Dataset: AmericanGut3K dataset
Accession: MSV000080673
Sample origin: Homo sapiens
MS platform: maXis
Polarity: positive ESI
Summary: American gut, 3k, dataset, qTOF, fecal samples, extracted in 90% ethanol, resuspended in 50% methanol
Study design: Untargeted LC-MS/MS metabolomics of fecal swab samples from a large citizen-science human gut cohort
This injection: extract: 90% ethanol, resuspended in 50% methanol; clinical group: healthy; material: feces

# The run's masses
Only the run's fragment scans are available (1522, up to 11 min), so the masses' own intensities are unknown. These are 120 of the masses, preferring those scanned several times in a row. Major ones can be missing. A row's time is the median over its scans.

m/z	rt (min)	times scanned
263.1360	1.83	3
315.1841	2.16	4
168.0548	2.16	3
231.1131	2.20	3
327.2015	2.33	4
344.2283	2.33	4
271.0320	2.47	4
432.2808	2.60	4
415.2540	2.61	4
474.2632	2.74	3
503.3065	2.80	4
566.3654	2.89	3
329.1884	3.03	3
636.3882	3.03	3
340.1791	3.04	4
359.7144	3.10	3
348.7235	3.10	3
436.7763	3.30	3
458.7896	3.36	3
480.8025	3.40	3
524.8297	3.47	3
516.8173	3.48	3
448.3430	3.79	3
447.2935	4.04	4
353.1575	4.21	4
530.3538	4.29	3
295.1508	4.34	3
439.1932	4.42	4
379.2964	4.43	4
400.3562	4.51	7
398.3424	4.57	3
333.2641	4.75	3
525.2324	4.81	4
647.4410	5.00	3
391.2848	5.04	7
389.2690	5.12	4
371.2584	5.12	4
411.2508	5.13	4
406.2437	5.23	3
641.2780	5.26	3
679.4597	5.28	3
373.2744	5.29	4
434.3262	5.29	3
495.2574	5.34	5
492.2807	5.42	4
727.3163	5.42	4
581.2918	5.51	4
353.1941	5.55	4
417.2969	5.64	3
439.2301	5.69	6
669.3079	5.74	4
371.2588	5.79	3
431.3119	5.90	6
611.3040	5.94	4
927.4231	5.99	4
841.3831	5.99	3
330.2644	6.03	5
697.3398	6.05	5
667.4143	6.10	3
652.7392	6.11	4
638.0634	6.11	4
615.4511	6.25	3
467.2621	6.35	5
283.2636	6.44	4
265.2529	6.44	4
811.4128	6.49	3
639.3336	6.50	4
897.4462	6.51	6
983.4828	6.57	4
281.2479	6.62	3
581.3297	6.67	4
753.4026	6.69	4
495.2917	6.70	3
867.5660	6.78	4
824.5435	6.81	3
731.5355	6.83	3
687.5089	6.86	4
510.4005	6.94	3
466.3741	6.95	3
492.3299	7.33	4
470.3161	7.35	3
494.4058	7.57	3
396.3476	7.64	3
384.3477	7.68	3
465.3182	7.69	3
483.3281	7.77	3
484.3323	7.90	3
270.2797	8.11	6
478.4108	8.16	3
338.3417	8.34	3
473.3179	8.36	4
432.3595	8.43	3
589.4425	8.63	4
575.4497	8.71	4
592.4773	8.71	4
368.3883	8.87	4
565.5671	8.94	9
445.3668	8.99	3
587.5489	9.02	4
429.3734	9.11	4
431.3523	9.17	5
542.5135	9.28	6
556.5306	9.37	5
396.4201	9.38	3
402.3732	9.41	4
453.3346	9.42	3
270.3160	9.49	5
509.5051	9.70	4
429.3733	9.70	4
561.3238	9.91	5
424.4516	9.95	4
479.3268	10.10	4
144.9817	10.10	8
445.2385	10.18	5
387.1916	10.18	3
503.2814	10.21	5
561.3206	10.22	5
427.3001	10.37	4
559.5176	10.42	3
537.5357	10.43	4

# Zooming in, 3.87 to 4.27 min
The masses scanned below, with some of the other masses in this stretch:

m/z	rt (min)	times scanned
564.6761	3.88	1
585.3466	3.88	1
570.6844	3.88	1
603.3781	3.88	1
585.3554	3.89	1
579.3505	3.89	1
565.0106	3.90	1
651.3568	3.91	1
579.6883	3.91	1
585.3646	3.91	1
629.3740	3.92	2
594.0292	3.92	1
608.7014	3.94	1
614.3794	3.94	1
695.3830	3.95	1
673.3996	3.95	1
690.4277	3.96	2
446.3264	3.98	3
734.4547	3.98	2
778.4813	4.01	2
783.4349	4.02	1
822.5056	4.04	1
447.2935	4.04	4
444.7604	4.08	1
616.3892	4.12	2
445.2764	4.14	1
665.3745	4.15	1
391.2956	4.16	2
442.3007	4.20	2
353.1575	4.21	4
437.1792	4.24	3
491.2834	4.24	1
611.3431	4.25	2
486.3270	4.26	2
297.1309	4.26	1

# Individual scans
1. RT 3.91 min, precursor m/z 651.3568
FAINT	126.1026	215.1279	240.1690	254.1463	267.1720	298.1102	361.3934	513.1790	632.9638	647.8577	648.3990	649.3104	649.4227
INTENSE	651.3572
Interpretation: Best ion formula, uncertain: C29H56NaO14+. This ion alone may not settle the call.

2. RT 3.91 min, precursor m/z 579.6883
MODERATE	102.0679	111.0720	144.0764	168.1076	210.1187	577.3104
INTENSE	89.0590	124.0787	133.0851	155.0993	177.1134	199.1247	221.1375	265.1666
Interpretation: Low-mass fragments fit 89.0590 C4H9O2+. No formula scored well. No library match.

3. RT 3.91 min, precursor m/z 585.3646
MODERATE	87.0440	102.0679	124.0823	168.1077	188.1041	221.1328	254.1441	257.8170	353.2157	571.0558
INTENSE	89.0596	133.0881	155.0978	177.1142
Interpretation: Low-mass fragments fit 89.0596 C4H9O2+, 87.0440 C4H7O2+. No formula scored well. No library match.

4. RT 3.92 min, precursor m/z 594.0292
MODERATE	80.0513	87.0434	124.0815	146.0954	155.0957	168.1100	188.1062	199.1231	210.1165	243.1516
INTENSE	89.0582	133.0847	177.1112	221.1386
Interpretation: Low-mass fragments fit 146.0954 C10H12N+, 87.0434 C4H7O2+. No formula scored well. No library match.

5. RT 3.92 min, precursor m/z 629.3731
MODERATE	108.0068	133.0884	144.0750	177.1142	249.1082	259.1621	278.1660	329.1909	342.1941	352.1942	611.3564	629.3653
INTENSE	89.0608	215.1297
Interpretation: Best ion formula, uncertain: C29H57O14+. This scan alone may not settle the call.

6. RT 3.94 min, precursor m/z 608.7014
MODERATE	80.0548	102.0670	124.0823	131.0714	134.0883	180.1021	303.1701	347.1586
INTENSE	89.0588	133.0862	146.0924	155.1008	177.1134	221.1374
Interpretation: Low-mass fragments fit 133.0862 C6H13O3+, 89.0588 C4H9O2+. No formula scored well. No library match.

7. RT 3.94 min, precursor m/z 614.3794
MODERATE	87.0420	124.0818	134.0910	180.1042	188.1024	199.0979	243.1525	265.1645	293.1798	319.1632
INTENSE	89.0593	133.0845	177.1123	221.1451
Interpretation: Best ion formula, uncertain: C32H57NO8P+. This scan alone may not settle the call.

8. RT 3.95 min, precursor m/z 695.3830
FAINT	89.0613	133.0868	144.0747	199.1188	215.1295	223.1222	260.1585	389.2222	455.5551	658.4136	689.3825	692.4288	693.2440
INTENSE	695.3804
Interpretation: Best ion formula, uncertain: C31H60NaO15+. This ion alone may not settle the call.

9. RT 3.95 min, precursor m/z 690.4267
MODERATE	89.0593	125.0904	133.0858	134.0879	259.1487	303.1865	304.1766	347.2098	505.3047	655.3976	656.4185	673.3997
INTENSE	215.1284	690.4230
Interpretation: Best ion formula, uncertain: C31H64NO15+. This ion alone may not settle the call. Confidence 0.76.
Peak assignments: 89.0593 C4H9O2+ | 133.0858 C6H13O3+ | 215.1284 C11H19O4+ | 259.1487 C20H19+ | 304.1766 C14H26NO6+ | 673.3997 C31H61O15+ | 690.4230 precursor

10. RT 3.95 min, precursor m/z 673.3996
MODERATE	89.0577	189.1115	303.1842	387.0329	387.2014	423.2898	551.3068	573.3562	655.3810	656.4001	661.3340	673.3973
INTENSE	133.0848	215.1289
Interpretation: Best ion formula, uncertain: C31H61O15+. This scan alone may not settle the call.

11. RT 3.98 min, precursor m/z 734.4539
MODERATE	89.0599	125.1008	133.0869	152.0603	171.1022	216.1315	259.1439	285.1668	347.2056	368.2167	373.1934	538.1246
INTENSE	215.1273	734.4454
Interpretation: Low-mass fragments fit 171.1022 C9H15O3+, 89.0599 C4H9O2+. No formula scored well. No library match.

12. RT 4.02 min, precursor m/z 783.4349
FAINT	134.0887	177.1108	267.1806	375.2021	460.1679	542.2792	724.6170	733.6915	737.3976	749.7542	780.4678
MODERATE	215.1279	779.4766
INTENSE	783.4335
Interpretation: Best ion formula, uncertain: C35H68NaO17+. This ion alone may not settle the call.

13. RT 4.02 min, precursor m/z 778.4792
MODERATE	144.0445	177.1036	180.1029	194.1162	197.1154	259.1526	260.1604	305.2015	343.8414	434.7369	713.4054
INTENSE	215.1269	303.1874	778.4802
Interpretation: Ion C35H72NO17+, likely [M+NH4]+ of C35H68O17; structure open. This scan alone may not settle the call. Confidence 0.91.
Candidates for C35H68O17 [M+NH4]+, with the chance of each: O=C(O)CCCCCCCC(=O)OCCOCCOCCOCCOCCOCCOCCOCCOCCOCCOCCOCCOCCO (in silico), p=0.18 | other, p=0.82
Peak assignments: 194.1162 C11H16NO2+ | 215.1269 C11H19O4+ | 259.1526 C13H23O5+ | 778.4802 precursor

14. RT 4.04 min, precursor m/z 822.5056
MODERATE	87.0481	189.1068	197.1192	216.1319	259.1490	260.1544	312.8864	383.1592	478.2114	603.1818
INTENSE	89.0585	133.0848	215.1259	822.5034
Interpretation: The ion is C37H76NO18+. This scan alone may not settle the call.

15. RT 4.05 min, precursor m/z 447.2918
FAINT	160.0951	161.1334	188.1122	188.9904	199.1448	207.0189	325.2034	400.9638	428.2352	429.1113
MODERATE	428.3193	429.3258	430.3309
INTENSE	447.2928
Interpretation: Best ion formula, uncertain: C21H44NaO8+. This ion alone may not settle the call.

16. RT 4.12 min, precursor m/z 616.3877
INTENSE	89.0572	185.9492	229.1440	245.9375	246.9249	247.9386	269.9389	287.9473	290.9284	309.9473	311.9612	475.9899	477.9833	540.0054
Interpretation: Best ion formula, uncertain: C28H58NO13+. This scan alone may not settle the call. Much of the strong signal is not assigned to this ion.

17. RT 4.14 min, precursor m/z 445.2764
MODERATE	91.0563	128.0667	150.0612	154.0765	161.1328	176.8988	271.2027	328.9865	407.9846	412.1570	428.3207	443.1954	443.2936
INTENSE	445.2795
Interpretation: Best ion formula, uncertain: C21H42NaO8+. This ion alone may not settle the call.

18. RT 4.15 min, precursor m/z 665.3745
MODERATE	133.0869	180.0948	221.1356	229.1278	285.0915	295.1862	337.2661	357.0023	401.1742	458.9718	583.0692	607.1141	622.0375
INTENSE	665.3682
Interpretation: Best ion formula, uncertain: C32H57O14+. This scan alone may not settle the call.

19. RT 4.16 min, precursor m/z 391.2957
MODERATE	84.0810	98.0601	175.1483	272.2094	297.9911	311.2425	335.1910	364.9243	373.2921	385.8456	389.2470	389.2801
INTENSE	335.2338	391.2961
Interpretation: Losses from the precursor: C4H8 to 335.2338. Low-mass fragments fit 98.0601 C5H8NO+, 84.0810 C5H10N+. No formula scored well. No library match.

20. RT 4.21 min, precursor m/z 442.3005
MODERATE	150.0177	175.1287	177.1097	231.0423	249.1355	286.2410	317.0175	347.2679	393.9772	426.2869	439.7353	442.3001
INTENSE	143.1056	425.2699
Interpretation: Tentatively CCCCCC(=O)OCCOCCOCCOCCOCCOCCOCCO (C20H40O9, [M+NH4]+). This scan alone may not settle the call. Confidence 0.69.
Candidates for C20H40O9 [M+NH4]+, with the chance of each: CCCCCC(=O)OCCOCCOCCOCCOCCOCCOCCO, p=0.69 | other, p=0.31
Peak assignments: 143.1056 C8H15O2+ | 150.0177 C7H4NO3+ | 442.3001 precursor

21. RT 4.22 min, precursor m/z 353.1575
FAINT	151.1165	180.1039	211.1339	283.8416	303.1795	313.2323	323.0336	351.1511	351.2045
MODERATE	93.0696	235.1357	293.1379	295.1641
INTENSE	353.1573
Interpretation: Best ion formula, uncertain: C16H26NaO7+.

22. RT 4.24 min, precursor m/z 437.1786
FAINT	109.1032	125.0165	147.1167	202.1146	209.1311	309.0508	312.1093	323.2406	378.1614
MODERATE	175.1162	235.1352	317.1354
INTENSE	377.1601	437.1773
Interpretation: Best ion formula, uncertain: C20H30NaO9+. Confidence 0.63.
Peak assignments: 147.1167 C11H15+ | 209.1311 C16H17+ | 317.1354 C16H22NaO5+ | 377.1601 C20H25O7+ | 437.1773 precursor

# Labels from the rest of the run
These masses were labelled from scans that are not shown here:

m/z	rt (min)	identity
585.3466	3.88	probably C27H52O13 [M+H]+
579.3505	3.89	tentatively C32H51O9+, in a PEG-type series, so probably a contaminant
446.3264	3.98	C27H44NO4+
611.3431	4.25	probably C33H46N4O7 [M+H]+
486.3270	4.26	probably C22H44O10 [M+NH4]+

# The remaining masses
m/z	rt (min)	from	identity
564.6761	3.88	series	likely an ethoxylated polymer, one of a series 44.026 Da apart in neutral mass
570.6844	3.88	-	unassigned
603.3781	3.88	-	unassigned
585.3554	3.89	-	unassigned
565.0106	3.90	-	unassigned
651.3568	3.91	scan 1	tentatively C29H56NaO14+
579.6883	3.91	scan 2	unassigned
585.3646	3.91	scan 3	unassigned
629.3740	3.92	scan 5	tentatively C29H57O14+
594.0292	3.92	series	likely an ethoxylated polymer, one of a series 44.026 Da apart in neutral mass
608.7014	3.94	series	likely an ethoxylated polymer, one of a series 44.026 Da apart in neutral mass
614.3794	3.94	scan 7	tentatively C32H57NO8P+
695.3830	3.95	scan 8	tentatively C31H60NaO15+
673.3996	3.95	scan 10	tentatively C31H61O15+
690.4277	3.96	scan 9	tentatively C31H64NO15+
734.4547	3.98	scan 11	unassigned
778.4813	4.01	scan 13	probably C35H68O17 [M+NH4]+
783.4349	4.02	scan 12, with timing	probably [M+Na]+ of the molecule that gives 778.4813 (C35H68O17)
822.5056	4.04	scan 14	probably C37H76NO18+
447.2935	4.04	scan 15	tentatively C21H44NaO8+
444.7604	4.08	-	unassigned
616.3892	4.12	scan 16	tentatively C28H58NO13+ (the spectrum may be mixed)
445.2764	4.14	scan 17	tentatively C21H42NaO8+
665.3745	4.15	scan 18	tentatively C32H57O14+
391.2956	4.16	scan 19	unassigned
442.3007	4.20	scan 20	tentatively CCCCCC(=O)OCCOCCOCCOCCOCCOCCOCCO, C20H40O9 [M+NH4]+, usually a lab contaminant
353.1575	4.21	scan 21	tentatively C16H26NaO7+
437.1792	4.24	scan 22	tentatively C20H30NaO9+
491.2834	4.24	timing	probably [M+Na]+ of the molecule that gives 486.3270 (C22H44O10)
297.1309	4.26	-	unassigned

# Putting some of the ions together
- At 4.01 min, 2 masses probably come from one molecule, C35H68O17: 778.4813 [M+NH4]+ and 783.4349 [M+Na]+.
- At 4.26 min, 2 masses probably come from one molecule, C22H44O10: 486.3270 [M+NH4]+ and 491.2834 [M+Na]+.